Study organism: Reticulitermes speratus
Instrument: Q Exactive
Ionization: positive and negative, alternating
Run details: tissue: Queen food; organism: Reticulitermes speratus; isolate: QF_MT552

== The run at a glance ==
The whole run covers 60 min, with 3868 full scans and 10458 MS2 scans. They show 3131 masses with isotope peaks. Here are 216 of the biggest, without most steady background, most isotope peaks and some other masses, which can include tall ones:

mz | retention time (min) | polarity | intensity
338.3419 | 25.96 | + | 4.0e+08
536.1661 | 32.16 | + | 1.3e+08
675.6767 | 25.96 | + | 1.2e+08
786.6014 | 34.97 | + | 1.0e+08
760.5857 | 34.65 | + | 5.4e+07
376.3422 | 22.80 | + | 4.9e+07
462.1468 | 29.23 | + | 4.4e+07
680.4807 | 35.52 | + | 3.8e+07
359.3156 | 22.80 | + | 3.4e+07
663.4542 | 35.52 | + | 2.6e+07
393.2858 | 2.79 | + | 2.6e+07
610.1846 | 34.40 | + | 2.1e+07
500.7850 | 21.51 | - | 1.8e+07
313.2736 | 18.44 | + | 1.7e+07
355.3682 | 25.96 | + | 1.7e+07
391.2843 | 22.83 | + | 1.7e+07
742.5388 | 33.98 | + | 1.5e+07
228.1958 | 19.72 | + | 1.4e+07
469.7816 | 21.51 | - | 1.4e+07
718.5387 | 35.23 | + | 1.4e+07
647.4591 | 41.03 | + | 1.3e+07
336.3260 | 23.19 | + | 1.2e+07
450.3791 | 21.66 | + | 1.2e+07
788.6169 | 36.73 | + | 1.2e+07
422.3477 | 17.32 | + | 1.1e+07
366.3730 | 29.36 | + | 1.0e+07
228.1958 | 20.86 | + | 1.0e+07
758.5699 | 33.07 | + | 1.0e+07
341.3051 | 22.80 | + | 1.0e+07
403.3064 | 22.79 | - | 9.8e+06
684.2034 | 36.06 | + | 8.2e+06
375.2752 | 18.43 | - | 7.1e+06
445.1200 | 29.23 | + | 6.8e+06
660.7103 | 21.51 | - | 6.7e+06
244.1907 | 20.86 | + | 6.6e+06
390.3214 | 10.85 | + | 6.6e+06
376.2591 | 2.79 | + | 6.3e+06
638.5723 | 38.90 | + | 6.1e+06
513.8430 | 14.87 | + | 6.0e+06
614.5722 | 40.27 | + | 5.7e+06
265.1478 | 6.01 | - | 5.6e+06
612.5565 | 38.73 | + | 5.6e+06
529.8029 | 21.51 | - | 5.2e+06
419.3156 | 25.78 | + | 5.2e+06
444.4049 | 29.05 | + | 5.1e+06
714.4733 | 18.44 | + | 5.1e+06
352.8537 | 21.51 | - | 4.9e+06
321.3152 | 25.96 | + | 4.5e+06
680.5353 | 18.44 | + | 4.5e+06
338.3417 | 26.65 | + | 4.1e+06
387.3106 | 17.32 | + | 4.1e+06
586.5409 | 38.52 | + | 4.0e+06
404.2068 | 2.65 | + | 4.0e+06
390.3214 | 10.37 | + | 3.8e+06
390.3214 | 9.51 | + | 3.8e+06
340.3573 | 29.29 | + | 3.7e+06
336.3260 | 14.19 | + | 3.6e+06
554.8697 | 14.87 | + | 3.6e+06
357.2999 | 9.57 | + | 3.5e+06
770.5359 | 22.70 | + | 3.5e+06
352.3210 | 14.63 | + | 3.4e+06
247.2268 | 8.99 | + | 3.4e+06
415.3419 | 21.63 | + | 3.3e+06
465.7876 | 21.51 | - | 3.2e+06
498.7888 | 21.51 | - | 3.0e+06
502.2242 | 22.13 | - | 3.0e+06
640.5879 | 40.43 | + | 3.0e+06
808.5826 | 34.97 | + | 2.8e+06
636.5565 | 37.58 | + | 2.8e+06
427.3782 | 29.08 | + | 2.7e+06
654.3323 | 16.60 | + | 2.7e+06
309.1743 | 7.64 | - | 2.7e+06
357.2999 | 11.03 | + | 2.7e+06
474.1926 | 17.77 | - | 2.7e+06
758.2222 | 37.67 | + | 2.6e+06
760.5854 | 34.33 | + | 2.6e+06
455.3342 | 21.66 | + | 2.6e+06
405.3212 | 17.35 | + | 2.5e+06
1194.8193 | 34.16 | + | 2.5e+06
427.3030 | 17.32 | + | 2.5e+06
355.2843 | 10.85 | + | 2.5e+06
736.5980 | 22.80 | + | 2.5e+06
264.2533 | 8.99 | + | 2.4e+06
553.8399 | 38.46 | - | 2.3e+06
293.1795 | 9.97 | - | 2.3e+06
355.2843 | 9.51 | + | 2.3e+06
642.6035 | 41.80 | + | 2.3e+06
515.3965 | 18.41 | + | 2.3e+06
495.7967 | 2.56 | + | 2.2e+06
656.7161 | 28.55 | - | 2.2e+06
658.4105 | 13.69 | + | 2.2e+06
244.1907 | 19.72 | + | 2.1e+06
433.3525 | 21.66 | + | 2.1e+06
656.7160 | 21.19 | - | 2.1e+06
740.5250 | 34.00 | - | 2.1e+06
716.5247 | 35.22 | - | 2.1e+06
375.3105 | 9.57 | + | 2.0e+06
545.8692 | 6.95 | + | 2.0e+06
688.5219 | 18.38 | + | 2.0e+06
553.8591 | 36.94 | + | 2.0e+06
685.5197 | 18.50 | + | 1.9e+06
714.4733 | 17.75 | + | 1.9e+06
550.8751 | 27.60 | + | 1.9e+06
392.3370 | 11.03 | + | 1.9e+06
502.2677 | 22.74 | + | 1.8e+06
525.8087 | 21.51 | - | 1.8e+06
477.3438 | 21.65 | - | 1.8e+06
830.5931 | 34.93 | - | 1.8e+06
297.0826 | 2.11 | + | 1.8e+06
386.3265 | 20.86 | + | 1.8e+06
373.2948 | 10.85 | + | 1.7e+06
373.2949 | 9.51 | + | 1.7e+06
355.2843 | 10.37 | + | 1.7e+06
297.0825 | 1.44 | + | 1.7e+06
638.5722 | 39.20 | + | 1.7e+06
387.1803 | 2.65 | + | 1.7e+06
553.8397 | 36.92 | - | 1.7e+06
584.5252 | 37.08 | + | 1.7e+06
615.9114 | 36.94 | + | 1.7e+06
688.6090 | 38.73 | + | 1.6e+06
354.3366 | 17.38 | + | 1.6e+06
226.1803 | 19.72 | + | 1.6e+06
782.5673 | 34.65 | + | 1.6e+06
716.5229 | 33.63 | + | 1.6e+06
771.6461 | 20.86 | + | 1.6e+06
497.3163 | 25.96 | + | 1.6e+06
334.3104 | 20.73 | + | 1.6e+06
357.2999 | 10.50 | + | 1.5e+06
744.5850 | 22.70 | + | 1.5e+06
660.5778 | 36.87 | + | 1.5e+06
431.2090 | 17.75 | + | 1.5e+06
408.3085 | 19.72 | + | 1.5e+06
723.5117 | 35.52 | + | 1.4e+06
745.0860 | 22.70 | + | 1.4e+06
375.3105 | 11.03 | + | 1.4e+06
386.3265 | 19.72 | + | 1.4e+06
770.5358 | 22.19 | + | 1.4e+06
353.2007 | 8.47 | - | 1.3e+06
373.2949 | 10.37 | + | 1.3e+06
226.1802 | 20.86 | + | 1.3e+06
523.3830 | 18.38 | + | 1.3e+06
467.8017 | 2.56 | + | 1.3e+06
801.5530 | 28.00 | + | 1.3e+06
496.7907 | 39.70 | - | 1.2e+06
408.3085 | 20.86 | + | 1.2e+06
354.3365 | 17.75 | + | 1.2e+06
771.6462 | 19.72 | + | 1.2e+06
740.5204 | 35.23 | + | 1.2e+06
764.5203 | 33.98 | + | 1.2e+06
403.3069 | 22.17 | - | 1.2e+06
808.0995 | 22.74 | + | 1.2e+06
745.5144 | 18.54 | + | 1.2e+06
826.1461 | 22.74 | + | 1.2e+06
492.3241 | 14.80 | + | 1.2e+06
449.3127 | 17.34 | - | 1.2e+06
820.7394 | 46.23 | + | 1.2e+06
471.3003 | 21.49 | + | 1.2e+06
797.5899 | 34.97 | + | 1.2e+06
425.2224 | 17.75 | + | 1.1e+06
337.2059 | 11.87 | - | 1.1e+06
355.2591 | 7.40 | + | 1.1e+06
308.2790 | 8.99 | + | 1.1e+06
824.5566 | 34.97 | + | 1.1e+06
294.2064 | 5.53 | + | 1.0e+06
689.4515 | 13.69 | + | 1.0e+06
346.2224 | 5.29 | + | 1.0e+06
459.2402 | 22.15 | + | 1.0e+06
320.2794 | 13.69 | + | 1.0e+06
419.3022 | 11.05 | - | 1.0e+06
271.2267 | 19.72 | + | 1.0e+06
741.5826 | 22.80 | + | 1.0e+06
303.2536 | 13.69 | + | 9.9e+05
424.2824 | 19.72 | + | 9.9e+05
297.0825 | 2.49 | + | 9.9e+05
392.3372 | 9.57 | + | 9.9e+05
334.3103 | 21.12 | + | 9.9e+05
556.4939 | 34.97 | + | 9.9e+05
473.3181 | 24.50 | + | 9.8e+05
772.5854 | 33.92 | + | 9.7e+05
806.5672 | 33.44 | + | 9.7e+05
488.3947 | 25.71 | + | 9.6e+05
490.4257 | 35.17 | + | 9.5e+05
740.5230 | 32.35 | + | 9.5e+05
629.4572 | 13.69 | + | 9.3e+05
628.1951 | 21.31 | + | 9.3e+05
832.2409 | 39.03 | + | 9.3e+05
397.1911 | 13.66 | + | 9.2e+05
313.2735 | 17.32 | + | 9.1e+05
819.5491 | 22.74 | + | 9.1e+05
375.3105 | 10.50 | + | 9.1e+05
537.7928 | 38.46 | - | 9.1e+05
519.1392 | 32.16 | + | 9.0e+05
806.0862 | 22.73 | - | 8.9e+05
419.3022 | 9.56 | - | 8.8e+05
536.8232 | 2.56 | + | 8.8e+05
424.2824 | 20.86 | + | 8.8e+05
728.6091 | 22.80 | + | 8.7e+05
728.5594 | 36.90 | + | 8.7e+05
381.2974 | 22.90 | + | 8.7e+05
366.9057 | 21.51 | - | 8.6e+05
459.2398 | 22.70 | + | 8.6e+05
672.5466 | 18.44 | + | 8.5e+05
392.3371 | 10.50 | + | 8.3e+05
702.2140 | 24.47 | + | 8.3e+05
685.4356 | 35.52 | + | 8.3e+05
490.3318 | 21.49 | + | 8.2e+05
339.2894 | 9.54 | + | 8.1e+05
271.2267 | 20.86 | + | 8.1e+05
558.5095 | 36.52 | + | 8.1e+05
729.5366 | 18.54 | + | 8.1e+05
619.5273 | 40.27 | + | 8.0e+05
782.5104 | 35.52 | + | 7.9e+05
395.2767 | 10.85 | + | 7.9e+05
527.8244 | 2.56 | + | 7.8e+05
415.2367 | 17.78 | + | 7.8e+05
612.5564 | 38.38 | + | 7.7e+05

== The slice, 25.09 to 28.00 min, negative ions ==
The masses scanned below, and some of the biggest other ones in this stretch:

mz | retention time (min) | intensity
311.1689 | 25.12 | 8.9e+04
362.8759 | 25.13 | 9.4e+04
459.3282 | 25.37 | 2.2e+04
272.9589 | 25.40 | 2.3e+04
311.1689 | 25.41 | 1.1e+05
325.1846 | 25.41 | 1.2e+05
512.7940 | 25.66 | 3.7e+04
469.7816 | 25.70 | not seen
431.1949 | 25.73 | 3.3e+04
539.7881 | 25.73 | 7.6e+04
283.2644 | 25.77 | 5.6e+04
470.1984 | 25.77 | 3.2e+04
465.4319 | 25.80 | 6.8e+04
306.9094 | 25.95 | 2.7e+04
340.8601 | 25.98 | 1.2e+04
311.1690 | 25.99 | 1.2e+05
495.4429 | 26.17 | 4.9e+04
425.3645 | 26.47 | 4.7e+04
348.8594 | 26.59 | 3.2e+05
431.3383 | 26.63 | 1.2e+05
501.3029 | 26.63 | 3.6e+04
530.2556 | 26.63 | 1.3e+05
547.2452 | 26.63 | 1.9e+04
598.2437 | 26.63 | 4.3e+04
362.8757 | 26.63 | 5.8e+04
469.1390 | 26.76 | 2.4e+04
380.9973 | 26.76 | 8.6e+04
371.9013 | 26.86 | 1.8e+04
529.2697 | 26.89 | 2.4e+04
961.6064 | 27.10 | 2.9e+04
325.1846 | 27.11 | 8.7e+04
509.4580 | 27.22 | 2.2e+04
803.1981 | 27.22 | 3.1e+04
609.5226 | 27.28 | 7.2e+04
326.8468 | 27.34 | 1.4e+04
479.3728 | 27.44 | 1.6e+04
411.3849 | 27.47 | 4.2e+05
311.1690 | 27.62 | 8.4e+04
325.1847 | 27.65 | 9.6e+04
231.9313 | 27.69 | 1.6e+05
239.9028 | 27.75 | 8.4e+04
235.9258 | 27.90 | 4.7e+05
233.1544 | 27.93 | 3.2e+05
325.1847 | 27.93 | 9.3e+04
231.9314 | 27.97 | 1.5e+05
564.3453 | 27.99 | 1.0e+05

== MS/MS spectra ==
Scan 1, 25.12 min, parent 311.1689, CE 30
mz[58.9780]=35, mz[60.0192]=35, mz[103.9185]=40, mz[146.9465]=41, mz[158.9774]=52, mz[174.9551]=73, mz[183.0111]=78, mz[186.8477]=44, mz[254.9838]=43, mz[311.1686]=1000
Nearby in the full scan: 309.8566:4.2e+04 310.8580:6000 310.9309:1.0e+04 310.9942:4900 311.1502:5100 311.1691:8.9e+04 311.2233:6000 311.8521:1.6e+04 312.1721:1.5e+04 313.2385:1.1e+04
Ion formula C17H27O3S-; adduct and structure open. This scan alone may not settle the call.

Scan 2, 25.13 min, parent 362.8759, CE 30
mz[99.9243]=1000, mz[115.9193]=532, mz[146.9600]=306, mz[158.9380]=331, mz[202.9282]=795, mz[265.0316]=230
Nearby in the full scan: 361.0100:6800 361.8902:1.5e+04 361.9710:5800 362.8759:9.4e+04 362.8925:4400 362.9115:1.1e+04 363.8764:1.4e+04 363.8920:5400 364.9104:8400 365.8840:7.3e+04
Reads as inorganic or metal-containing ion.

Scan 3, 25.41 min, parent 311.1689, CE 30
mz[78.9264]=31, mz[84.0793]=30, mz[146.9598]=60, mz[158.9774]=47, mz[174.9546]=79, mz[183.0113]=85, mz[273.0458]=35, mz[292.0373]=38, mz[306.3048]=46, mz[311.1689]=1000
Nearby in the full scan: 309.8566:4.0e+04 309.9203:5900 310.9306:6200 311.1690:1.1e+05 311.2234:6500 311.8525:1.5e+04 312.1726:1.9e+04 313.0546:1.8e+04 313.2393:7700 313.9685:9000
Tentative composition C17H27O3S-. This spectrum alone may not be enough to confirm it.

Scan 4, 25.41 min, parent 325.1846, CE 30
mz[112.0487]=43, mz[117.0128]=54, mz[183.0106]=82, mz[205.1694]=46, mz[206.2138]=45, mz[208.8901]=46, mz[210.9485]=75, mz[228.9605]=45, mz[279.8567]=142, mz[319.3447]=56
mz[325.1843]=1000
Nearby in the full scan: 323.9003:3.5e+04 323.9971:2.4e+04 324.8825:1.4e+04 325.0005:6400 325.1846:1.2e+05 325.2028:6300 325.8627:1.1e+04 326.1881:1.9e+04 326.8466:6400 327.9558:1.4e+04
Tentative composition C18H29O3S-. This spectrum alone may not be enough to confirm it.

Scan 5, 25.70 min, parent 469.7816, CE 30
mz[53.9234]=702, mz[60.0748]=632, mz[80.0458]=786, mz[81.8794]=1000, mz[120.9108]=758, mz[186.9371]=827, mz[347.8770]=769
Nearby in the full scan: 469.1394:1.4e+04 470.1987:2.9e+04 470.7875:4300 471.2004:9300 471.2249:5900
Reads as inorganic or metal-containing ion.

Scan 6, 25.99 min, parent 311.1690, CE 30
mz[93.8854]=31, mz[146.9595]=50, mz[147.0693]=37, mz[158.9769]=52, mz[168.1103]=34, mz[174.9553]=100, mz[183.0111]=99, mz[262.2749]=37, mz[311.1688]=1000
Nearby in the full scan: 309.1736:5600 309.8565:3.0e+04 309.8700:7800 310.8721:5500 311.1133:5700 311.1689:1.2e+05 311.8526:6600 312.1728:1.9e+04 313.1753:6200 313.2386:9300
Tentative composition C17H27O3S-. This spectrum alone may not be enough to confirm it.

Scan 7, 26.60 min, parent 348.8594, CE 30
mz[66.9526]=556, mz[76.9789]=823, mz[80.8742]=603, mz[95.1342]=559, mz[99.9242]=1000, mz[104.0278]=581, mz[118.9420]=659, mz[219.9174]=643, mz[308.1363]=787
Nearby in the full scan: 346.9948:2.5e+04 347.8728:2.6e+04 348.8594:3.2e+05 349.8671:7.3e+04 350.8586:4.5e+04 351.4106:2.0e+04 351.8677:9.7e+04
Reads as inorganic or metal-containing ion.

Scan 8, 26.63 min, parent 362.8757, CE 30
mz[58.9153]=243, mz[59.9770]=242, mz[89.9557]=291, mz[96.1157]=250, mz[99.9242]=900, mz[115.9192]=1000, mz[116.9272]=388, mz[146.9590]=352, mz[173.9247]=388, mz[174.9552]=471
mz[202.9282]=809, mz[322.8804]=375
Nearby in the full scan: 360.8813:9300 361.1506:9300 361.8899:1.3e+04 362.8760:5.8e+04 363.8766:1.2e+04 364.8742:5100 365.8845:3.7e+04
Reads as inorganic or metal-containing ion.

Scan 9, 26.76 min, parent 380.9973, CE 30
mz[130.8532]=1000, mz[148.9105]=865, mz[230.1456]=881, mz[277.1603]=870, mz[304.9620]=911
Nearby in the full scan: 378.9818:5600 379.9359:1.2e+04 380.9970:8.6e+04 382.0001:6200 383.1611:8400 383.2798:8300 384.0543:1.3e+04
Reads as inorganic or metal-containing ion.

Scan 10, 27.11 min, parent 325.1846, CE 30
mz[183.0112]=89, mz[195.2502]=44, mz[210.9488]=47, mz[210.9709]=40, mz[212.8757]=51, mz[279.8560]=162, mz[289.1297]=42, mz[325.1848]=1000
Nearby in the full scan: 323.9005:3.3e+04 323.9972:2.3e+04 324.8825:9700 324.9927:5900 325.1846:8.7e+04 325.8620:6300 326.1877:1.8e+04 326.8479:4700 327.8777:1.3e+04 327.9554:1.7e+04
Tentative composition C18H29O3S-. This spectrum alone may not be enough to confirm it.

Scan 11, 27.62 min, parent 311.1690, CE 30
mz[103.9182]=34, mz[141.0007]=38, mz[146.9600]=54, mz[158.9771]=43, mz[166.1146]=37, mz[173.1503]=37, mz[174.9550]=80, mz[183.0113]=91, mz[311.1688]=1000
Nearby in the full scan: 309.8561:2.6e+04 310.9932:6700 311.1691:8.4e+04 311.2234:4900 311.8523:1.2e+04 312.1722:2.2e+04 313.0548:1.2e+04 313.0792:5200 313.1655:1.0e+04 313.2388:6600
Ion formula C17H27O3S-; adduct and structure open. This scan alone may not settle the call.

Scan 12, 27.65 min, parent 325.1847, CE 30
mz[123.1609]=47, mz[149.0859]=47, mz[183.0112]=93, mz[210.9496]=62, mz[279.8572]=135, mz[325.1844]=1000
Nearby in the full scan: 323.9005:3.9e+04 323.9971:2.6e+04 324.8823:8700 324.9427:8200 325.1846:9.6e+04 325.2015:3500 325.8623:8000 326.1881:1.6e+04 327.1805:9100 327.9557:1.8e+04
Tentative composition C18H29O3S-. This spectrum alone may not be enough to confirm it.

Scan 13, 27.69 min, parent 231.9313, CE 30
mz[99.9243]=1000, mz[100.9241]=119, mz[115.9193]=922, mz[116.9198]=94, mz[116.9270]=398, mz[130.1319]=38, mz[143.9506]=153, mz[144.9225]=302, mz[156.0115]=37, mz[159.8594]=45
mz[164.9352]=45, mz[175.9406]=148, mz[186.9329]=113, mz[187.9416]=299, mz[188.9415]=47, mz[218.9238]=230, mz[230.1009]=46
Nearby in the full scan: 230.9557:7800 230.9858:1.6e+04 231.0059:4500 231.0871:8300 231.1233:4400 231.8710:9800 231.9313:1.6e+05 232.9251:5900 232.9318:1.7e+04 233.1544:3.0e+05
Reads as inorganic or metal-containing ion.

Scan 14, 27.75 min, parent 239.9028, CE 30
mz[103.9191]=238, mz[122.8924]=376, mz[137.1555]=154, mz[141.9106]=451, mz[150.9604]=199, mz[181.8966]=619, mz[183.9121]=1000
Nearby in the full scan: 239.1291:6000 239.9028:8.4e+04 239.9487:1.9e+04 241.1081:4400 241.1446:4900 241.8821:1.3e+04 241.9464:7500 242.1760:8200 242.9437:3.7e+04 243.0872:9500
Reads as inorganic or metal-containing ion.

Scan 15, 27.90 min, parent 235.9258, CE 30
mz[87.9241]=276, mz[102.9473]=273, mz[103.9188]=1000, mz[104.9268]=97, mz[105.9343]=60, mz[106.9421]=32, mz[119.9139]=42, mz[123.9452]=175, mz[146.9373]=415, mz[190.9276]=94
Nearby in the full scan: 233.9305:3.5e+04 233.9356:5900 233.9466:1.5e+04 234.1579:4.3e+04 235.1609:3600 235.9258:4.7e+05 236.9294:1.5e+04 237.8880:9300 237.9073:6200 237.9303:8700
Reads as inorganic or metal-containing ion.

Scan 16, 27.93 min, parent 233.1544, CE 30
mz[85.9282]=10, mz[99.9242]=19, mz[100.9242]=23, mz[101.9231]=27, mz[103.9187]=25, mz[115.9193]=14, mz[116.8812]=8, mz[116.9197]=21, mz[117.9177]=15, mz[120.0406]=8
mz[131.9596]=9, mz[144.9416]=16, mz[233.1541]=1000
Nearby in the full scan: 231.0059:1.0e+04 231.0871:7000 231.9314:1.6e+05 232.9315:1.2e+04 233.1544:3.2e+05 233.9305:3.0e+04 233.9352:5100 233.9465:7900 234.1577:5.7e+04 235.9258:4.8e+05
Reads as inorganic or metal-containing ion.

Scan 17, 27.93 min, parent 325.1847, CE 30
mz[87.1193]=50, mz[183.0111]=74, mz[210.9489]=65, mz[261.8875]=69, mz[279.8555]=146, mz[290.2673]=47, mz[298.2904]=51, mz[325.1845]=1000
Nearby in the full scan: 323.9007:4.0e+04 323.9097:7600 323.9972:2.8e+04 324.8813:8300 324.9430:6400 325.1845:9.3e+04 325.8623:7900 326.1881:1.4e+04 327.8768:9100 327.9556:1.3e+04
Tentative composition C18H29O3S-. This spectrum alone may not be enough to confirm it.

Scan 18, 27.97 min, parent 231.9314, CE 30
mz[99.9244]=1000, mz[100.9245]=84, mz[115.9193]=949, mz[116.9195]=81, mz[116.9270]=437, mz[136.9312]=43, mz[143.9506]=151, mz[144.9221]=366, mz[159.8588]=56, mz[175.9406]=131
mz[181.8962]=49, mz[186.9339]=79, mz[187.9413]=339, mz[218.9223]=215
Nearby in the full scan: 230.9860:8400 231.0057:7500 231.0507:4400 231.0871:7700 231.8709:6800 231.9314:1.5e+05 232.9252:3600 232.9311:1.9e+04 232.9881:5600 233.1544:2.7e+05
Reads as inorganic or metal-containing ion.

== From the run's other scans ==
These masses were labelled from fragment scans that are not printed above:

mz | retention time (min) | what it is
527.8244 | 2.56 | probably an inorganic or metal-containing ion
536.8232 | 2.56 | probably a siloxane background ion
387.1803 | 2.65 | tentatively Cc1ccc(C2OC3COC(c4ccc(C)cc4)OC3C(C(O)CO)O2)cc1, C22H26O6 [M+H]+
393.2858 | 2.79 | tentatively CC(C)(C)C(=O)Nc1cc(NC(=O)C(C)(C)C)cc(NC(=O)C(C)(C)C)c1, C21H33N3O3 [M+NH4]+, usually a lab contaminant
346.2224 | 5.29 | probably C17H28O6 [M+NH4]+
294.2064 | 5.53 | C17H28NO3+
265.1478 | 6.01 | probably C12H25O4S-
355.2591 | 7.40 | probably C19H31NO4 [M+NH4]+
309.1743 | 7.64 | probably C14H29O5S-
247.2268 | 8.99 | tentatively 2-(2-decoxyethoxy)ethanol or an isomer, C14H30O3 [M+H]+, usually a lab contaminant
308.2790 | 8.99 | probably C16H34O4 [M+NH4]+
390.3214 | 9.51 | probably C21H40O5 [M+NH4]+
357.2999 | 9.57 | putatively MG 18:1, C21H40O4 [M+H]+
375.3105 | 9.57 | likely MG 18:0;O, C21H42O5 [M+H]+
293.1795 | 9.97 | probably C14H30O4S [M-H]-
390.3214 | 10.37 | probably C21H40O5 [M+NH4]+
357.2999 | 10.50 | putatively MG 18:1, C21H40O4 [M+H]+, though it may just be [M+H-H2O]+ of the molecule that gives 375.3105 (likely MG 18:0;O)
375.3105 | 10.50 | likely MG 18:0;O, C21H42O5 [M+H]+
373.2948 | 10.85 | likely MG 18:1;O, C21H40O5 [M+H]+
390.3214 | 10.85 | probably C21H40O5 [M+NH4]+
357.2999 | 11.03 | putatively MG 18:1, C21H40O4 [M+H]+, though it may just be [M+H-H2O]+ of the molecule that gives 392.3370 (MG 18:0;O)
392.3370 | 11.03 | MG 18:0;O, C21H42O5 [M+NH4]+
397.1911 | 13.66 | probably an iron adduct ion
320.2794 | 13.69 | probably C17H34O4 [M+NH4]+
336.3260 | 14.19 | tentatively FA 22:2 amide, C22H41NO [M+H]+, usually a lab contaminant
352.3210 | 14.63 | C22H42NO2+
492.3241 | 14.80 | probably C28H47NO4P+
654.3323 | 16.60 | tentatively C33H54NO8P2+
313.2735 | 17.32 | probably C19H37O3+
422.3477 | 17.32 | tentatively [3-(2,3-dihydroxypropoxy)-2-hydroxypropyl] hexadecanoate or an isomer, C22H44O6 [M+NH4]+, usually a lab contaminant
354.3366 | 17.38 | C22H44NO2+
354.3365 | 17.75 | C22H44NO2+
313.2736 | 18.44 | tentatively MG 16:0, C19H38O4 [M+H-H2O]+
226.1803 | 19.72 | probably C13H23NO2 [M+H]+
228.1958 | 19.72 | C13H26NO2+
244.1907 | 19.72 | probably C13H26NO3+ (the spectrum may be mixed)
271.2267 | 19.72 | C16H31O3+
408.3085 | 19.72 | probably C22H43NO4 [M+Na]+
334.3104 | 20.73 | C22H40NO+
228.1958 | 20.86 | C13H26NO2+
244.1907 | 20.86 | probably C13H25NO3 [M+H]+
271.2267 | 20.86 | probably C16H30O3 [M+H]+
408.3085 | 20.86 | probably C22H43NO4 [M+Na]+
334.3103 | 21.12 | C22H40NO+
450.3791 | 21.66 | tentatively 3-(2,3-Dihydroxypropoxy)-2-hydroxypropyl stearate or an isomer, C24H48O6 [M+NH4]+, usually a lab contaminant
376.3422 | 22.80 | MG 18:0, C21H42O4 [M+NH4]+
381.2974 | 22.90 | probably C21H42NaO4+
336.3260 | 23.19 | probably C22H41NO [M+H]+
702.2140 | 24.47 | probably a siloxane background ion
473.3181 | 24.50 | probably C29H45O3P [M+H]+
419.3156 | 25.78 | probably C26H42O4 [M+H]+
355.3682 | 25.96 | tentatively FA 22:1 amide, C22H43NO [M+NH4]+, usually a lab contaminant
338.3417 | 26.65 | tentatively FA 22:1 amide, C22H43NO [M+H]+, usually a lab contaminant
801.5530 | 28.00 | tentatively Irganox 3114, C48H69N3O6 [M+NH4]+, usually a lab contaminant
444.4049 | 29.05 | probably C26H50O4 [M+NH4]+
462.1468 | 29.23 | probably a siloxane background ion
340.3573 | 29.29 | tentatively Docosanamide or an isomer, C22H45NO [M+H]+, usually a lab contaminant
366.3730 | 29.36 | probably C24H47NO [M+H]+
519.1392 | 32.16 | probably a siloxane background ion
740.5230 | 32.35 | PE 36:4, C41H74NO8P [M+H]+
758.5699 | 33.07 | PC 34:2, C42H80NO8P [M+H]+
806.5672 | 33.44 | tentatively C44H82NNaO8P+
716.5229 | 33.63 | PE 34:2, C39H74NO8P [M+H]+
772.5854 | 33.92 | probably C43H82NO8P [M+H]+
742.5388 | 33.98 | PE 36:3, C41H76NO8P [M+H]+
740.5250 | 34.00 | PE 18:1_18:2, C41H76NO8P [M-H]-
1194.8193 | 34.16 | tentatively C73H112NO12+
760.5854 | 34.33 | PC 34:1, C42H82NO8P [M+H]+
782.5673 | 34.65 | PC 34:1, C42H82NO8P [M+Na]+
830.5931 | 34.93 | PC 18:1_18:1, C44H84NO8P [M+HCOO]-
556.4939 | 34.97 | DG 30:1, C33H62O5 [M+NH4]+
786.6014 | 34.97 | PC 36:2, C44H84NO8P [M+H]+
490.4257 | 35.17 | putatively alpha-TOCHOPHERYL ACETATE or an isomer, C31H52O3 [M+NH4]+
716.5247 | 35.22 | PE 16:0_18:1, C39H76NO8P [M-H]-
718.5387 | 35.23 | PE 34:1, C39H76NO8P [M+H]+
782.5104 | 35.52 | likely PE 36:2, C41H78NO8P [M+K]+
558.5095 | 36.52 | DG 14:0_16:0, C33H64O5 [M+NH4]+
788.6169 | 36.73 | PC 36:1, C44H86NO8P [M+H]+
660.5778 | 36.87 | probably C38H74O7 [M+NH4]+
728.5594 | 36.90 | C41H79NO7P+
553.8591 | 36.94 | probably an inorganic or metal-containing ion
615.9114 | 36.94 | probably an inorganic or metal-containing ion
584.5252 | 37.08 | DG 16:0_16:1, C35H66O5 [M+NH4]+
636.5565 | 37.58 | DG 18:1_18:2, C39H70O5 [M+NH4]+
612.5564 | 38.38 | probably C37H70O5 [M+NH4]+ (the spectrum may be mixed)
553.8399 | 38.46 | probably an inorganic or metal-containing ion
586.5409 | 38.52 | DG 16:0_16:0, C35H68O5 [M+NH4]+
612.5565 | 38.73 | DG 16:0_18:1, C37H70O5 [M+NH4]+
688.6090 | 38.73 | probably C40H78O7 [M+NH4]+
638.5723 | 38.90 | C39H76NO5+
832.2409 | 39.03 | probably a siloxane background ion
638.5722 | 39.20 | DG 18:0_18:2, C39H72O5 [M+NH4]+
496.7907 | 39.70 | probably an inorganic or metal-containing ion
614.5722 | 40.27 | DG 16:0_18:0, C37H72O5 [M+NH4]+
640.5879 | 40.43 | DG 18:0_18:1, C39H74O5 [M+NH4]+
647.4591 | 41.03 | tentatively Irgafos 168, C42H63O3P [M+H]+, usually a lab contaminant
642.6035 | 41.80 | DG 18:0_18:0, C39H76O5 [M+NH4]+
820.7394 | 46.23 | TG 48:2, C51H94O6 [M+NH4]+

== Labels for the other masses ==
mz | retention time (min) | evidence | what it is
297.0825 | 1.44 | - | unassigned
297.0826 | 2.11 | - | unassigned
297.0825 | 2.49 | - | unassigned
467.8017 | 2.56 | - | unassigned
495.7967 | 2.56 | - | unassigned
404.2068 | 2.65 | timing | probably [M+NH4]+ of the molecule that gives 387.1803 (C22H26O6)
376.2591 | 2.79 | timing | probably [M+H]+ of the molecule that gives 393.2858 (C21H33N3O3), usually a lab contaminant
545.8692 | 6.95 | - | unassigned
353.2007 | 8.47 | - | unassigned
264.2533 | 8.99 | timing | probably [M+NH4]+ of the molecule that gives 247.2268 (tentatively 2-(2-decoxyethoxy)ethanol or an isomer), usually a lab contaminant
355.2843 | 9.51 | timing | probably [M+H-H2O]+ of the molecule that gives 390.3214 (C21H40O5)
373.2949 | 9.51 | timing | probably [M+H]+ of the molecule that gives 390.3214 (C21H40O5)
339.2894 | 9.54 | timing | probably [M+H-H2O]+ of the molecule that gives 357.2999 (putatively MG 18:1)
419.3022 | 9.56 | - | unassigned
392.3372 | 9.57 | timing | probably [M+NH4]+ of the molecule that gives 375.3105 (likely MG 18:0;O)
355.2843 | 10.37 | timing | probably [M+H-H2O]+ of the molecule that gives 390.3214 (C21H40O5)
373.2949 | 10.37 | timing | probably [M+H]+ of the molecule that gives 390.3214 (C21H40O5)
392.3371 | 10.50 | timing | probably [M+NH4]+ of the molecule that gives 375.3105 (likely MG 18:0;O)
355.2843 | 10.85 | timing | probably [M+H-H2O]+ of the molecule that gives 373.2948 (likely MG 18:1;O)
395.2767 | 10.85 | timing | probably [M+Na]+ of the molecule that gives 373.2948 (likely MG 18:1;O)
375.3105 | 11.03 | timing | probably [M+H]+ of the molecule that gives 392.3370 (MG 18:0;O)
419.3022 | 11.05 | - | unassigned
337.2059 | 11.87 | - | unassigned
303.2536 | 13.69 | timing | probably [M+H]+ of the molecule that gives 320.2794 (C17H34O4)
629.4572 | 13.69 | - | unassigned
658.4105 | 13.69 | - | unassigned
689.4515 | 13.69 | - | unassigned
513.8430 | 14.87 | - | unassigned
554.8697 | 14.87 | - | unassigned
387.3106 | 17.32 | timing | probably [M+H-H2O]+ of the molecule that gives 422.3477 (C22H44O6), usually a lab contaminant
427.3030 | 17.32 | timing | probably [M+Na]+ of the molecule that gives 422.3477 (C22H44O6), usually a lab contaminant
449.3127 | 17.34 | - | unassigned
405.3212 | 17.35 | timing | probably [M+H]+ of the molecule that gives 422.3477 (C22H44O6), usually a lab contaminant
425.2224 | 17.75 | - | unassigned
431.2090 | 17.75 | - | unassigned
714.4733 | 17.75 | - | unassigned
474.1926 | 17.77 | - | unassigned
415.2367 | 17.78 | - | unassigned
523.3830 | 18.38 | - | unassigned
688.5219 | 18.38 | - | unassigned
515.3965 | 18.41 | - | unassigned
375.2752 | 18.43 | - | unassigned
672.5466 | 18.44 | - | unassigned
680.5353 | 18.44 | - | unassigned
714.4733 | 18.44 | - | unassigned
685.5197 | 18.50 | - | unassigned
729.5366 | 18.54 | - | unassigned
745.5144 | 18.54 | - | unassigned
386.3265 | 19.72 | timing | probably [M+H]+ of the molecule that gives 408.3085 (C22H43NO4)
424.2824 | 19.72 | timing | probably [M+K]+ of the molecule that gives 408.3085 (C22H43NO4)
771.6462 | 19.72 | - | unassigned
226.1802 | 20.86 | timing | probably [M+H-H2O]+ of the molecule that gives 244.1907 (C13H25NO3)
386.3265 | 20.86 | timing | probably [M+H]+ of the molecule that gives 408.3085 (C22H43NO4)
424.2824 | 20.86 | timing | probably [M+K]+ of the molecule that gives 408.3085 (C22H43NO4)
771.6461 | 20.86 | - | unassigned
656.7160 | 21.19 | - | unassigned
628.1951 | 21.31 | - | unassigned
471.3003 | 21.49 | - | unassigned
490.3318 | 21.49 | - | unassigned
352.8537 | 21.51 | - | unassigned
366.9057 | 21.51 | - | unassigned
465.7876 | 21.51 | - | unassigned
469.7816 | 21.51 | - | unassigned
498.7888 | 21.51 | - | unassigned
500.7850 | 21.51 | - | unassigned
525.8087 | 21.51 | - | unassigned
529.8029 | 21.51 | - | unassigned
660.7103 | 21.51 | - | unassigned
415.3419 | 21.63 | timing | probably [M+H-H2O]+ of the molecule that gives 450.3791 (C24H48O6), usually a lab contaminant
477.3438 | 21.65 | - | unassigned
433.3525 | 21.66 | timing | probably [M+H]+ of the molecule that gives 450.3791 (C24H48O6), usually a lab contaminant
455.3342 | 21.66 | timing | probably [M+Na]+ of the molecule that gives 450.3791 (C24H48O6), usually a lab contaminant
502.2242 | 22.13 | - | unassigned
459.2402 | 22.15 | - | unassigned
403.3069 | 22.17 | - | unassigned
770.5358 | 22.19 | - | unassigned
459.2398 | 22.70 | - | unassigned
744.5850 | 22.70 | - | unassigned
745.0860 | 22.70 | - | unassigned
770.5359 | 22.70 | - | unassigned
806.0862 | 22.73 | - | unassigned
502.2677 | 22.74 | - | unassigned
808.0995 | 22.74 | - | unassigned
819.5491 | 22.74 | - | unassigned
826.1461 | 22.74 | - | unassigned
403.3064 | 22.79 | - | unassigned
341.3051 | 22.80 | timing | probably [M+H-H2O]+ of the molecule that gives 376.3422 (MG 18:0)
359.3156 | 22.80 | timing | probably [M+H]+ of the molecule that gives 376.3422 (MG 18:0)
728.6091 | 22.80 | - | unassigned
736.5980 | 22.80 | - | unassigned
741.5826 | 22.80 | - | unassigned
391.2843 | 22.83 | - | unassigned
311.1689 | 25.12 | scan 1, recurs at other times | probably C17H27O3S- (perhaps background, or a peak's tail)
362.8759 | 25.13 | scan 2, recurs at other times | probably an inorganic or metal-containing ion (perhaps background, or a peak's tail)
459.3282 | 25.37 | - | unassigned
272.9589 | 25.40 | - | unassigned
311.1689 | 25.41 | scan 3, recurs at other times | tentatively C17H27O3S- (perhaps background, or a peak's tail)
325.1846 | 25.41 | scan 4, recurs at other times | tentatively C18H29O3S- (perhaps background, or a peak's tail)
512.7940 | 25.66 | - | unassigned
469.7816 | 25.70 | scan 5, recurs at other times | probably an inorganic or metal-containing ion (not in the survey scan, so doubtful) (perhaps background, or a peak's tail)
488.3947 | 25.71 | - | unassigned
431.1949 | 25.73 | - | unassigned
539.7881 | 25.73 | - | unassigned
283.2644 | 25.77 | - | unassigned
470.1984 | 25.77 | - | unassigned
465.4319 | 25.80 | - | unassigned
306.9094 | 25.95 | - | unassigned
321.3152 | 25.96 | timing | probably [M+H-NH3]+ of the molecule that gives 355.3682 (tentatively FA 22:1 amide), usually a lab contaminant
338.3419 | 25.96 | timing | probably [M+H]+ of the molecule that gives 355.3682 (tentatively FA 22:1 amide), usually a lab contaminant
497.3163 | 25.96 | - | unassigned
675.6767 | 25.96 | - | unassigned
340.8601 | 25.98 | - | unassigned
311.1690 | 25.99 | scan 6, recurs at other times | tentatively C17H27O3S- (perhaps background, or a peak's tail)
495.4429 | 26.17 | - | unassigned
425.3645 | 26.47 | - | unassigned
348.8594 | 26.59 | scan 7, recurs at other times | probably an inorganic or metal-containing ion (perhaps background, or a peak's tail)
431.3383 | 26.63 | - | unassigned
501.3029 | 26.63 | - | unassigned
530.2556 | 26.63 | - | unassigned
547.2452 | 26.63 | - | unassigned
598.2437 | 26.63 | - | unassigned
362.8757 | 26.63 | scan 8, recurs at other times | probably an inorganic or metal-containing ion (perhaps background, or a peak's tail)
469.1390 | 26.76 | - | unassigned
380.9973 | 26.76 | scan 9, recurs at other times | probably an inorganic or metal-containing ion (perhaps background, or a peak's tail)
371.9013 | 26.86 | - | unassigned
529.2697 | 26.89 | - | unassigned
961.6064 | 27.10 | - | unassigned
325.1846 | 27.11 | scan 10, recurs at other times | tentatively C18H29O3S- (perhaps background, or a peak's tail)
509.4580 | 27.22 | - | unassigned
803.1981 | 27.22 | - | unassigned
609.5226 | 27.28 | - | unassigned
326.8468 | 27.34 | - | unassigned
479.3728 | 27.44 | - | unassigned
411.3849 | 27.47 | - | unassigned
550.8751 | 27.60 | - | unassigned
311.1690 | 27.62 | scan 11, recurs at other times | probably C17H27O3S- (perhaps background, or a peak's tail)
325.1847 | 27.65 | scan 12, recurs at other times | tentatively C18H29O3S- (perhaps background, or a peak's tail)
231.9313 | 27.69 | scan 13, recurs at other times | probably an inorganic or metal-containing ion (perhaps background, or a peak's tail)
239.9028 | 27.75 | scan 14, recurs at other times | probably an inorganic or metal-containing ion (perhaps background, or a peak's tail)
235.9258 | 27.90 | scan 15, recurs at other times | probably an inorganic or metal-containing ion (perhaps background, or a peak's tail)
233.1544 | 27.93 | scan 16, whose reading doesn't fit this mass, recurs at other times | unassigned (perhaps background, or a peak's tail)
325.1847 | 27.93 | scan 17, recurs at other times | tentatively C18H29O3S- (perhaps background, or a peak's tail)
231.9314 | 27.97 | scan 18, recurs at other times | probably an inorganic or metal-containing ion (perhaps background, or a peak's tail)
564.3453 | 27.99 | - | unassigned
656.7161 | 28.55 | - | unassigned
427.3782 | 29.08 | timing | probably [M+H]+ of the molecule that gives 444.4049 (C26H50O4)
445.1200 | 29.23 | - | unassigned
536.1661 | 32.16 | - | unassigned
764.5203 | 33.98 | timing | probably [M+Na]+ of the molecule that gives 742.5388 (PE 36:3)
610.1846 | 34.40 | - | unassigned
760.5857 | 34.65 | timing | probably [M+H]+ of the molecule that gives 782.5673 (PC 34:1)
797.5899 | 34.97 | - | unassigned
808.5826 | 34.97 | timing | probably [M+Na]+ of the molecule that gives 786.6014 (PC 36:2)
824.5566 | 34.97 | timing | probably [M+K]+ of the molecule that gives 786.6014 (PC 36:2)
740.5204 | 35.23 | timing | probably [M+Na]+ of the molecule that gives 718.5387 (PE 34:1)
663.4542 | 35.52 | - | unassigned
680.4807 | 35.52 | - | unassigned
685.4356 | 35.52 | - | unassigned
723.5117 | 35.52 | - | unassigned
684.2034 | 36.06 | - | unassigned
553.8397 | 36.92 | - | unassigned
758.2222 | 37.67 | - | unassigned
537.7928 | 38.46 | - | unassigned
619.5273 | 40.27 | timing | probably [M+Na]+ of the molecule that gives 614.5722 (DG 16:0_18:0)

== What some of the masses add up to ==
- At 2.65 min, 2 masses probably come from one molecule, tentatively Cc1ccc(C2OC3COC(c4ccc(C)cc4)OC3C(C(O)CO)O2)cc1 (C22H26O6): 387.1803 [M+H]+ and 404.2068 [M+NH4]+.
- At 2.79 min, 2 masses probably come from one molecule, tentatively CC(C)(C)C(=O)Nc1cc(NC(=O)C(C)(C)C)cc(NC(=O)C(C)(C)C)c1 (C21H33N3O3), usually a lab contaminant: 393.2858 [M+NH4]+ and 376.2591 [M+H]+.
- At 8.99 min, 2 masses probably come from one molecule, tentatively 2-(2-decoxyethoxy)ethanol or an isomer (C14H30O3), usually a lab contaminant: 247.2268 [M+H]+ and 264.2533 [M+NH4]+.
- At 9.51 min, 3 masses probably come from one molecule, C21H40O5: 390.3214 [M+NH4]+, 373.2949 [M+H]+ and 355.2843 [M+H-H2O]+.
- At 9.57 min, 2 masses probably come from one molecule, putatively MG 18:1 (C21H40O4): 357.2999 [M+H]+ and 339.2894 [M+H-H2O]+.
- At 9.57 min, 2 masses probably come from one molecule, likely MG 18:0;O (C21H42O5): 375.3105 [M+H]+ and 392.3372 [M+NH4]+.
- At 10.37 min, 3 masses probably come from one molecule, C21H40O5: 390.3214 [M+NH4]+, 373.2949 [M+H]+ and 355.2843 [M+H-H2O]+.
- At 10.50 min, 2 masses probably come from one molecule, likely MG 18:0;O (C21H42O5): 375.3105 [M+H]+ and 392.3371 [M+NH4]+.
- At 10.85 min, 3 masses probably come from one molecule, likely MG 18:1;O (C21H40O5): 373.2948 [M+H]+, 395.2767 [M+Na]+ and 355.2843 [M+H-H2O]+.
- At 11.03 min, 2 masses probably come from one molecule, MG 18:0;O (C21H42O5): 392.3370 [M+NH4]+ and 375.3105 [M+H]+.
- At 13.69 min, 2 masses probably come from one molecule, C17H34O4: 320.2794 [M+NH4]+ and 303.2536 [M+H]+.
- At 17.32 min, 4 masses probably come from one molecule, tentatively [3-(2,3-dihydroxypropoxy)-2-hydroxypropyl] hexadecanoate or an isomer (C22H44O6), usually a lab contaminant: 422.3477 [M+NH4]+, 405.3212 [M+H]+, 427.3030 [M+Na]+ and 387.3106 [M+H-H2O]+.
- At 19.72 min, 3 masses probably come from one molecule, C22H43NO4: 408.3085 [M+Na]+, 386.3265 [M+H]+ and 424.2824 [M+K]+.
- At 20.86 min, 2 masses probably come from one molecule, C13H25NO3: 244.1907 [M+H]+ and 226.1802 [M+H-H2O]+.
- At 20.86 min, 3 masses probably come from one molecule, C22H43NO4: 408.3085 [M+Na]+, 386.3265 [M+H]+ and 424.2824 [M+K]+.
- At 21.66 min, 4 masses probably come from one molecule, tentatively 3-(2,3-Dihydroxypropoxy)-2-hydroxypropyl stearate or an isomer (C24H48O6), usually a lab contaminant: 450.3791 [M+NH4]+, 433.3525 [M+H]+, 455.3342 [M+Na]+ and 415.3419 [M+H-H2O]+.
- At 22.80 min, 3 masses probably come from one molecule, MG 18:0 (C21H42O4): 376.3422 [M+NH4]+, 359.3156 [M+H]+ and 341.3051 [M+H-H2O]+.
- At 25.96 min, 3 masses probably come from one molecule, tentatively FA 22:1 amide (C22H43NO), usually a lab contaminant: 355.3682 [M+NH4]+, 338.3419 [M+H]+ and 321.3152 [M+H-NH3]+.
- At 29.05 min, 2 masses probably come from one molecule, C26H50O4: 444.4049 [M+NH4]+ and 427.3782 [M+H]+.
- At 33.98 min, 2 masses probably come from one molecule, PE 36:3 (C41H76NO8P): 742.5388 [M+H]+ and 764.5203 [M+Na]+.
- At 34.65 min, 2 masses probably come from one molecule, PC 34:1 (C42H82NO8P): 782.5673 [M+Na]+ and 760.5857 [M+H]+.
- At 34.97 min, 3 masses probably come from one molecule, PC 36:2 (C44H84NO8P): 786.6014 [M+H]+, 808.5826 [M+Na]+ and 824.5566 [M+K]+.
- At 35.23 min, 2 masses probably come from one molecule, PE 34:1 (C39H76NO8P): 718.5387 [M+H]+ and 740.5204 [M+Na]+.
- At 40.27 min, 2 masses probably come from one molecule, DG 16:0_18:0 (C37H72O5): 614.5722 [M+NH4]+ and 619.5273 [M+Na]+.